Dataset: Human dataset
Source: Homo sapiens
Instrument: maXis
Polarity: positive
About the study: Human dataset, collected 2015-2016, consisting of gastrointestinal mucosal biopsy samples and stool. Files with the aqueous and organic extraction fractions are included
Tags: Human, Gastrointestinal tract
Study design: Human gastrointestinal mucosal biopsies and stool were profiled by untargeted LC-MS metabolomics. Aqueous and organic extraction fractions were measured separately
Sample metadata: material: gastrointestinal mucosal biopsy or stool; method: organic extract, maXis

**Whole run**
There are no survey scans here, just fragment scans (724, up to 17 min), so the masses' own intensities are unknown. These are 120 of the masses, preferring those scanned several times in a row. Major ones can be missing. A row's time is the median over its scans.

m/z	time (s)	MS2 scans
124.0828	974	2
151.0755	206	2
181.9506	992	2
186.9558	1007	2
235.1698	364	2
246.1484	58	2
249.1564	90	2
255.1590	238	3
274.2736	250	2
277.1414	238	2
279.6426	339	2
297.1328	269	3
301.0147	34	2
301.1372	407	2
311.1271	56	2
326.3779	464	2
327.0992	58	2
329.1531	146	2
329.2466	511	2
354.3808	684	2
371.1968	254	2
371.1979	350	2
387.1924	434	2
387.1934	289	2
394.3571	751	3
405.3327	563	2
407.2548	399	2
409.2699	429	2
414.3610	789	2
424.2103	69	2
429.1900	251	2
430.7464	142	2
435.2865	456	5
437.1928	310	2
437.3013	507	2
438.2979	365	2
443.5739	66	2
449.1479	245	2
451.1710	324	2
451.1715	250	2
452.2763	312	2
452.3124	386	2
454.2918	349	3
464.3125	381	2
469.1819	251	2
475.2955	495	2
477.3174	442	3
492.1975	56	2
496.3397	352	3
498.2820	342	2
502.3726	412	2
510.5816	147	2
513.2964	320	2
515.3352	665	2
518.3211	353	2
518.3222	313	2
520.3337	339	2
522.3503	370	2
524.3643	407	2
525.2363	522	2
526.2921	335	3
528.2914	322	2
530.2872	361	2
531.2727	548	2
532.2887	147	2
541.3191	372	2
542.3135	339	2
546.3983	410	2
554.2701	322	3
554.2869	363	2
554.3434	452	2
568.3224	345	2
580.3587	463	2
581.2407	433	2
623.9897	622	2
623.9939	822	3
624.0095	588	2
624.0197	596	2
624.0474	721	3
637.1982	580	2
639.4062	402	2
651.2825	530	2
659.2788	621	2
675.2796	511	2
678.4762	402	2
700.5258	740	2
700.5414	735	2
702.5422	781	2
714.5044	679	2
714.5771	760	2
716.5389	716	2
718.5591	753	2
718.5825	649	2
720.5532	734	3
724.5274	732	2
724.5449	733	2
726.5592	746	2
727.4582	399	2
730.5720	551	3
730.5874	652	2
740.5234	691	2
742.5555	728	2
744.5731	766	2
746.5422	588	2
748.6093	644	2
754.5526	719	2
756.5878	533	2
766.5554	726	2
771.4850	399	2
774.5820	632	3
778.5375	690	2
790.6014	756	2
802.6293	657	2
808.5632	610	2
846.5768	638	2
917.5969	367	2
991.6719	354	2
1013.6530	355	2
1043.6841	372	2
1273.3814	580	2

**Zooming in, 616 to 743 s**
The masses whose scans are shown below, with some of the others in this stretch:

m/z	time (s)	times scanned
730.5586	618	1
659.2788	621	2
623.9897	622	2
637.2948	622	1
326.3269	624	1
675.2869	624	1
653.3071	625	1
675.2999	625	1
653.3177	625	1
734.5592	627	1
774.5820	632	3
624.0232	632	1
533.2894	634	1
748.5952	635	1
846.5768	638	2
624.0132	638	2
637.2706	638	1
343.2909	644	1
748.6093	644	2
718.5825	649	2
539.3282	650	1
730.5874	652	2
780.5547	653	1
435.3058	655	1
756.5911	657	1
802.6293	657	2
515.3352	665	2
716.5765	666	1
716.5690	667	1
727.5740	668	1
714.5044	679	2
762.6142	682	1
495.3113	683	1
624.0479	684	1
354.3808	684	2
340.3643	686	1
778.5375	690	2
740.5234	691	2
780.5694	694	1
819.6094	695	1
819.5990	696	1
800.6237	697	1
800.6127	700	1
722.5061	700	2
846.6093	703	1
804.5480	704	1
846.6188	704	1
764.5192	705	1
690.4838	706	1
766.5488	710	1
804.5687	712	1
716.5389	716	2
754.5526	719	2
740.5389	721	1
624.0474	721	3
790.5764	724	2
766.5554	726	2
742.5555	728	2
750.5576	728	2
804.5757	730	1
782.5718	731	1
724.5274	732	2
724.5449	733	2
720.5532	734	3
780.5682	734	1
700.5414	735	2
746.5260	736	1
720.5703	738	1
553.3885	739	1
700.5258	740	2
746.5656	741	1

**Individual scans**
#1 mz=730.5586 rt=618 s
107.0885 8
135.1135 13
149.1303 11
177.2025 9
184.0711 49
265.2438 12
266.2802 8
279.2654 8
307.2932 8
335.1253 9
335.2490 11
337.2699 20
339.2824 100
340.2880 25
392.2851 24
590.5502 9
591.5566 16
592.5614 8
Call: Tentative composition C41H79NO7P+. What was isolated is the M+2 isotope of that ion.

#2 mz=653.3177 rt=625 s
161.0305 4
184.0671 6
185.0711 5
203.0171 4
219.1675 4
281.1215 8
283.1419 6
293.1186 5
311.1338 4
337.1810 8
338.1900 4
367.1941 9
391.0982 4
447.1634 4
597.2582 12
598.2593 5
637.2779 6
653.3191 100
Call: Neutral losses: C4H8 to 597.2582.

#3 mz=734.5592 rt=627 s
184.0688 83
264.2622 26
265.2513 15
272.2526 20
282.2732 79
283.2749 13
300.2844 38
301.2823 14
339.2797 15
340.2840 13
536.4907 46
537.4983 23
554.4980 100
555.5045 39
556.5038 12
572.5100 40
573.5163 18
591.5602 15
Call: Neutral losses: C6H10O5 to 572.5100, C6H12O6 to 554.4980.

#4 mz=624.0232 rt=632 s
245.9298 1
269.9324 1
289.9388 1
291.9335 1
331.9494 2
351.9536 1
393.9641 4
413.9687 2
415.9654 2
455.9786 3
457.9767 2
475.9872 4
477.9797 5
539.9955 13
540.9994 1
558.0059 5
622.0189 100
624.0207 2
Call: Reads as inorganic or metal-containing ion. A better scan would help confirm this.

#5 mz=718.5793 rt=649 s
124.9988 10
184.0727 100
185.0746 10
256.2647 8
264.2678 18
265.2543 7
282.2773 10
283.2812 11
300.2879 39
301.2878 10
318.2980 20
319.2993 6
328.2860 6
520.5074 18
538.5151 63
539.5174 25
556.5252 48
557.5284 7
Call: Neutral losses: C6H10O5 to 556.5252, C6H12O6 to 538.5151.

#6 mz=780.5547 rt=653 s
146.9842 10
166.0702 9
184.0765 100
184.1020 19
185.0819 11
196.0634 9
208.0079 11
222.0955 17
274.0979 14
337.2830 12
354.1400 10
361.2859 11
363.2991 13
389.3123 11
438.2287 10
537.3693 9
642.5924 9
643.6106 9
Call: Ion C44H79NO8P+, likely [M+H]+ of C44H78NO8P; structure open.
Peak formulas, by exact mass: m/z 146.9842 C4H4O4P+; m/z 166.0702 C5H12NO5+; m/z 184.0765 C12H10NO+; m/z 363.2991 C20H44O3P+; m/z 537.3693 C31H54O5P+

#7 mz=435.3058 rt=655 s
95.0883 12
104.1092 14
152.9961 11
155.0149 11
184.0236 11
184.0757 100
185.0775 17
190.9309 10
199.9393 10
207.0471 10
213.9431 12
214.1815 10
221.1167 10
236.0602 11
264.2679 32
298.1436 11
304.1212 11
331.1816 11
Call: Formula candidates: C21H43N2O7+ 0.13.

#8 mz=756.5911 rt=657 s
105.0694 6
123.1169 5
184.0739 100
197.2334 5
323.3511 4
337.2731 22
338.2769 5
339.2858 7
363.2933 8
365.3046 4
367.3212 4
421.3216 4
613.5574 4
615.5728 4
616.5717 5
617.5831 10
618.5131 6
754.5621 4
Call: Tentative composition C43H83NO7P+. Class: Glycerophospholipids.
Peak formulas, by exact mass: m/z 105.0694 C8H9+; m/z 123.1169 C9H15+; m/z 184.0739 C5H15NO4P+; m/z 337.2731 C21H37O3+; m/z 365.3046 C23H41O3+; m/z 615.5728 C41H75O3+; m/z 617.5831 C41H77O3+

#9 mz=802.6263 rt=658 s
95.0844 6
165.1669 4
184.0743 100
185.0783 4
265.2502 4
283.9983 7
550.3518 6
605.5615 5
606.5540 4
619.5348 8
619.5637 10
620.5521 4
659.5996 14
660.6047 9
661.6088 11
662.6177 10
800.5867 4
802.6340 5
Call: Tentative composition C45H89NO8P+.
Peak formulas, by exact mass: m/z 95.0844 C7H11+; m/z 265.2502 C18H33O+; m/z 550.3518 C27H53NO8P+; m/z 606.5540 C35H77NO4P+; m/z 619.5637 C40H75O4+; m/z 659.5996 C43H79O4+; m/z 660.6047 C39H83NO4P+; m/z 661.6088 C43H81O4+; m/z 662.6177 C39H85NO4P+; m/z 802.6340 precursor

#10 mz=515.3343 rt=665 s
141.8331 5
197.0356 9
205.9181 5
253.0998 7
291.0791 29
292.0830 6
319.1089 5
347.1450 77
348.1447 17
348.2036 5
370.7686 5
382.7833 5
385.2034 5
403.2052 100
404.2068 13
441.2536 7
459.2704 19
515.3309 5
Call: Tentative composition C29H48NaO6+. A better scan would help confirm this.

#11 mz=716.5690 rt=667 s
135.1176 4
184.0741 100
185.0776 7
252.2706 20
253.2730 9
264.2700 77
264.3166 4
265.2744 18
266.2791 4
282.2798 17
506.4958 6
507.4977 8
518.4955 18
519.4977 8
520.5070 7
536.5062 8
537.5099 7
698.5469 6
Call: Formula candidates: C40H78NO9+ 0.24. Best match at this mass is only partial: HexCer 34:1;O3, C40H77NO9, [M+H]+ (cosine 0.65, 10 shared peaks).

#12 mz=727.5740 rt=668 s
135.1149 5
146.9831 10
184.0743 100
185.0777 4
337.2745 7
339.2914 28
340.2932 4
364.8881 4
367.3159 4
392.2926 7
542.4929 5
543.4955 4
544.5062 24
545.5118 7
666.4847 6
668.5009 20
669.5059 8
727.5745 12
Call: Probably SM 36:3;O2, C41H79N2O6P, as [M+H]+.
Peak formulas, by exact mass: m/z 146.9831 C4H4O4P+; m/z 542.4929 C36H64NO2+; m/z 544.5062 C36H66NO2+; m/z 668.5009 C38H71NO6P+; m/z 727.5745 precursor

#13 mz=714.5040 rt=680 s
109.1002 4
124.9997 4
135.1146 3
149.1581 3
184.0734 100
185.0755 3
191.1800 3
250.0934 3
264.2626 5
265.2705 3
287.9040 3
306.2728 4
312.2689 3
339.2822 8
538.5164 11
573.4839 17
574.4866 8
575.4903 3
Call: Composition C39H73NO8P+; not identified further. Class: Glycerophospholipids.
Peak formulas, by exact mass: m/z 109.1002 C8H13+; m/z 124.9997 C2H6O4P+; m/z 184.0734 C5H15NO4P+; m/z 538.5164 C34H68NO3+; m/z 573.4839 C37H65O4+

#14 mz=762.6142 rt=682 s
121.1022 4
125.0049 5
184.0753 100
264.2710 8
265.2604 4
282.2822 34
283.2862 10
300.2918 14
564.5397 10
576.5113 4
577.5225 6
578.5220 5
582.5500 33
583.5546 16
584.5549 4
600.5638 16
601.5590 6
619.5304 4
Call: Neutral losses: C6H10O5 to 600.5638, C6H12O6 to 582.5500.

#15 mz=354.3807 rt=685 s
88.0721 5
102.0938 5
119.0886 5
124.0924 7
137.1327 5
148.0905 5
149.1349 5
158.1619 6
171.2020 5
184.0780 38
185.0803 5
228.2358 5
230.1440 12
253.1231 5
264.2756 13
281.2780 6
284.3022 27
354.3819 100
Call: Fragments with one fitting formula: 137.1327 C10H17+.

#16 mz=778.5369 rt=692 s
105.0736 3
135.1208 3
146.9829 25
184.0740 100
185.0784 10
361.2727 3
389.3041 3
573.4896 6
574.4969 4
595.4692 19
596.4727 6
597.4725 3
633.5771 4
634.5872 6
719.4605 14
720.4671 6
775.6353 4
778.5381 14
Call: Ion C44H77NO8P+, likely [M+H]+ of C44H76NO8P; structure open.
Peak formulas, by exact mass: m/z 146.9829 C4H4O4P+; m/z 633.5771 C41H77O4+; m/z 719.4605 C41H68O8P+; m/z 778.5381 precursor

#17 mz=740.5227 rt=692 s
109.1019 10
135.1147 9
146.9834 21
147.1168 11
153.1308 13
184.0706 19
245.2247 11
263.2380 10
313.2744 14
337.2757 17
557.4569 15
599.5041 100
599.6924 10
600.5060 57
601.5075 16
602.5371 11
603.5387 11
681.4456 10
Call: Composition C41H75NO8P+; not identified further.
Peak formulas, by exact mass: m/z 109.1019 C8H13+; m/z 146.9834 C4H4O4P+; m/z 147.1168 C11H15+; m/z 245.2247 C18H29+; m/z 263.2380 C18H31O+; m/z 313.2744 C19H37O3+; m/z 557.4569 C36H61O4+; m/z 599.5041 C39H67O4+; m/z 600.5060 C35H71NO4P+; m/z 681.4456 C38H66O8P+

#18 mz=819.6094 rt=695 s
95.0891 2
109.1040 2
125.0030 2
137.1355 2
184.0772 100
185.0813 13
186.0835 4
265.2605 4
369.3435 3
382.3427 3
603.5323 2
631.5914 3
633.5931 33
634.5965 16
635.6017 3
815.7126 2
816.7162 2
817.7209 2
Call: Tentative composition C48H85NO7P+. What was isolated is the M+1 isotope of that ion.

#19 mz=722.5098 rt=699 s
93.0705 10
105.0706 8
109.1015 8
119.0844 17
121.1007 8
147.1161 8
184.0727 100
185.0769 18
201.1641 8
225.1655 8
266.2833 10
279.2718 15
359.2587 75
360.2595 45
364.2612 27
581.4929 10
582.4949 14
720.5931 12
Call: Composition C41H73NO7P+; not identified further.
Peak formulas, by exact mass: m/z 93.0705 C7H9+; m/z 105.0706 C8H9+; m/z 109.1015 C8H13+; m/z 119.0844 C9H11+; m/z 121.1007 C9H13+; m/z 147.1161 C11H15+; m/z 184.0727 C5H15NO4P+; m/z 201.1641 C15H21+; m/z 266.2833 C18H36N+; m/z 359.2587 C23H35O3+; m/z 581.4929 C39H65O3+

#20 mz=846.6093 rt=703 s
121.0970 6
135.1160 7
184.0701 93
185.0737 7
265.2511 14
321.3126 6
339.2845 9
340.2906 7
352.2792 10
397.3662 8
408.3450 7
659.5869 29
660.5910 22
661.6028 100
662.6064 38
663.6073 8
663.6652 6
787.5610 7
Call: A weak lead: PS 40:2, C46H86NO10P, [M+H]+. What was isolated is the M+2 isotope of that ion.

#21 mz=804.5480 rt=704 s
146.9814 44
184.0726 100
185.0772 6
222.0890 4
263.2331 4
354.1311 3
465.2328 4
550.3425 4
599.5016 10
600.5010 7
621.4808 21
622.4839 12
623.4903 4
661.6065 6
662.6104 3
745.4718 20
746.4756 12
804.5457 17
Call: Composition C44H80NNaO8P+; not identified further.
Peak formulas, by exact mass: m/z 146.9814 C2H5NaO4P+; m/z 263.2331 C16H32NaO+; m/z 600.5010 C38H66NO4+; m/z 745.4718 C41H71NaO8P+; m/z 746.4756 C40H70NNaO8P+; m/z 804.5457 precursor

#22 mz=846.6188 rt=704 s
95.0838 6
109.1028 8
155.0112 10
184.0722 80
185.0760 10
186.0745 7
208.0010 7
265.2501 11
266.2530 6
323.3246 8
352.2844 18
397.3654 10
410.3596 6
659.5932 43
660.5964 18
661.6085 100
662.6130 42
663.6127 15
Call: Ion C46H89NO10P+, likely [M+H]+ of C46H88NO10P; structure open. Class: Glycerophospholipids.
Peak formulas, by exact mass: m/z 155.0112 C3H8O5P+; m/z 184.0722 C5H15NO4P+; m/z 265.2501 C18H33O+; m/z 352.2844 C21H38NO3+; m/z 397.3654 C25H49O3+; m/z 410.3596 C25H48NO3+

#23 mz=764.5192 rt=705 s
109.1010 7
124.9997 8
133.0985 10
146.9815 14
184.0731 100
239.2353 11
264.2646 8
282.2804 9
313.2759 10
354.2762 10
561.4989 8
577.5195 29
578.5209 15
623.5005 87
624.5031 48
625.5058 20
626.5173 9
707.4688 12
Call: Tentative composition C43H75NO8P+. Class: Glycerophospholipids.
Peak formulas, by exact mass: m/z 109.1010 C8H13+; m/z 124.9997 C2H6O4P+; m/z 184.0731 C5H15NO4P+; m/z 239.2353 C16H31O+; m/z 282.2804 C18H36NO+; m/z 313.2759 C22H35N+•; m/z 577.5195 C37H69O4+; m/z 707.4688 C40H68O8P+

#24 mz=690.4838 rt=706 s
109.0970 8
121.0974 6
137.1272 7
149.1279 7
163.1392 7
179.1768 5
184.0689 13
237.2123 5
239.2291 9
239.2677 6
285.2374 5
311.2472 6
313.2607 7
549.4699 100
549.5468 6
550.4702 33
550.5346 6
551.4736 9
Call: Tentative composition C40H69NO6P+.
Peak formulas, by exact mass: m/z 549.4699 C38H61O2+; m/z 550.5346 C39H68N+

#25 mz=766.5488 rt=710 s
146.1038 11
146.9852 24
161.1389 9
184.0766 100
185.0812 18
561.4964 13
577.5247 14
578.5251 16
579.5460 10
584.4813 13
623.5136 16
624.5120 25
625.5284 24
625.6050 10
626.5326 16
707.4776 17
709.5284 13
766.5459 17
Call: Neutral losses: C3H9N to 707.4776, C2H8NO4P to 625.5284. Fragments with one fitting formula: 161.1389 C6H17N4O+.

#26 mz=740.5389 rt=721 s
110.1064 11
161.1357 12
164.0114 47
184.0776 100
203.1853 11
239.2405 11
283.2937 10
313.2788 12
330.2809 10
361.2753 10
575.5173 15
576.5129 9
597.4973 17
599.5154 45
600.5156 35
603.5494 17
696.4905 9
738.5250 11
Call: No annotation.

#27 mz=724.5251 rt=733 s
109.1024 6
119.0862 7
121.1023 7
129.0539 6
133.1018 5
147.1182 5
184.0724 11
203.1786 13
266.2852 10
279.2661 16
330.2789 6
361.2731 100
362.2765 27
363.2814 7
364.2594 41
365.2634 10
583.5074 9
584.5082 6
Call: Composition C41H75NO7P+; not identified further.
Peak formulas, by exact mass: m/z 119.0862 C9H11+; m/z 121.1023 C9H13+; m/z 129.0539 C6H9O3+; m/z 133.1018 C10H13+; m/z 184.0724 C5H15NO4P+; m/z 203.1786 C15H23+; m/z 266.2852 C18H36N+; m/z 279.2661 C19H35O+; m/z 330.2789 C22H36NO+; m/z 361.2731 C23H37O3+; m/z 364.2594 C18H39NO4P+; m/z 583.5074 C39H67O3+

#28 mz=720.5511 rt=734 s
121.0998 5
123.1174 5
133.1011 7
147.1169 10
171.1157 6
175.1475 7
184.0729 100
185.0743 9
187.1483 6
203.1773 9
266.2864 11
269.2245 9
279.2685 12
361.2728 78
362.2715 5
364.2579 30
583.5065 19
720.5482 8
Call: PC 31:0, C39H78NO8P, [M+H]+; phosphatidylcholine by its class-specific fragments.
Peak formulas, by exact mass: m/z 121.0998 C9H13+; m/z 123.1174 C9H15+; m/z 133.1011 C10H13+; m/z 147.1169 C11H15+; m/z 171.1157 C13H15+; m/z 175.1475 C13H19+; m/z 184.0729 C5H15NO4P+; m/z 187.1483 C14H19+; m/z 269.2245 C20H29+; m/z 279.2685 C19H35O+; m/z 361.2728 C23H37O3+; m/z 364.2579 C18H39NO4P+; m/z 720.5482 precursor

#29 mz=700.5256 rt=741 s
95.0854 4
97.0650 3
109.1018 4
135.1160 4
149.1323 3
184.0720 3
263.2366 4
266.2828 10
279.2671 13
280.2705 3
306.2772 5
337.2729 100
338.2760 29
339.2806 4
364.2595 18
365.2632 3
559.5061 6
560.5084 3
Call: Ion C39H75NO7P+, likely [M+H]+ of C39H74NO7P; structure open.
Peak formulas, by exact mass: m/z 135.1160 C10H15+; m/z 263.2366 C18H31O+; m/z 266.2828 C18H36N+; m/z 279.2671 C19H35O+; m/z 306.2772 C20H36NO+; m/z 337.2729 C21H37O3+; m/z 364.2595 C18H39NO4P+; m/z 559.5061 C37H67O3+

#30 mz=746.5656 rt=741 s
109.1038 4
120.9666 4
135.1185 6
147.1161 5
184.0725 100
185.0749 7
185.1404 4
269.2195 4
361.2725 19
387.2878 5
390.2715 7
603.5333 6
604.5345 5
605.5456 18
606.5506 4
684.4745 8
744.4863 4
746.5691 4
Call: Composition C41H81NO8P+; not identified further.
Peak formulas, by exact mass: m/z 147.1161 C11H15+; m/z 184.0725 C5H15NO4P+; m/z 361.2725 C23H37O3+; m/z 387.2878 C25H39O3+; m/z 603.5333 C39H71O4+; m/z 605.5456 C39H73O4+; m/z 746.5691 precursor

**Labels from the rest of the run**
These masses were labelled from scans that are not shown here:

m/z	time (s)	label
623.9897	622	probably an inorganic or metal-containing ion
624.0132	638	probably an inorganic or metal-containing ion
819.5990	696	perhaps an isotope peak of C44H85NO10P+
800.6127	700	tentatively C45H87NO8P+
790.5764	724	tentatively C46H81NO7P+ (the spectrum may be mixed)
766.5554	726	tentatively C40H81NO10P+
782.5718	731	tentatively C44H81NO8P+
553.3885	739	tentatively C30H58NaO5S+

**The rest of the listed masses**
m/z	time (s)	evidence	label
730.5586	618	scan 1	perhaps an isotope peak of C41H79NO7P+
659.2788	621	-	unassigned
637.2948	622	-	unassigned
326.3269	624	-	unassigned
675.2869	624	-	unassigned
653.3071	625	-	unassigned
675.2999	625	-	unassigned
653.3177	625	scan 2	unassigned
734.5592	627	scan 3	unassigned
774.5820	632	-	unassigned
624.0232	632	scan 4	probably an inorganic or metal-containing ion
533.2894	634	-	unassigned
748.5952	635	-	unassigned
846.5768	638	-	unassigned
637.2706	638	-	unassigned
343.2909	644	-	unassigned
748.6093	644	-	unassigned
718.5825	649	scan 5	unassigned
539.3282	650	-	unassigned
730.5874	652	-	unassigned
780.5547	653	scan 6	probably C44H78NO8P [M+H]+
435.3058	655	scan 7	unassigned
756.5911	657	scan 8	tentatively C43H83NO7P+
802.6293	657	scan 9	tentatively C45H89NO8P+
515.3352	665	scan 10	tentatively C29H48NaO6+
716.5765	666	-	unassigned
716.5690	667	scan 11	unassigned
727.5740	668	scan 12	likely SM 36:3;O2, C41H79N2O6P [M+H]+
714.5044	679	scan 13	C39H73NO8P+
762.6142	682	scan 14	unassigned
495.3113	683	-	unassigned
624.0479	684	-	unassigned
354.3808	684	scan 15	unassigned
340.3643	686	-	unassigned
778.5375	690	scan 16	probably C44H76NO8P [M+H]+
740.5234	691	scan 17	C41H75NO8P+
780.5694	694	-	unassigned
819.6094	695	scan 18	perhaps an isotope peak of C48H85NO7P+
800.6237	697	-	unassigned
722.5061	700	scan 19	C41H73NO7P+
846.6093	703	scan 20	perhaps an isotope peak of C46H87NO10P+
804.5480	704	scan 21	C44H80NNaO8P+
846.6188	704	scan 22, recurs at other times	probably C46H88NO10P [M+H]+ (perhaps background, or a peak's tail)
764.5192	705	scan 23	tentatively C43H75NO8P+
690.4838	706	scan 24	tentatively C40H69NO6P+
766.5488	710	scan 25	unassigned
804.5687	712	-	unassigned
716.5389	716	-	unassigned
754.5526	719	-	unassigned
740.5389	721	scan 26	unassigned
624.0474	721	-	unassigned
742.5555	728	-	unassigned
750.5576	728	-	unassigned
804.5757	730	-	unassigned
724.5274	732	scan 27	C41H75NO7P+
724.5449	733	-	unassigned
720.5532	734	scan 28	PC 31:0, C39H78NO8P [M+H]+
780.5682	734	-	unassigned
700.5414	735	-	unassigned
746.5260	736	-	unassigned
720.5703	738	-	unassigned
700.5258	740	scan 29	probably C39H74NO7P [M+H]+
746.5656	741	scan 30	C41H81NO8P+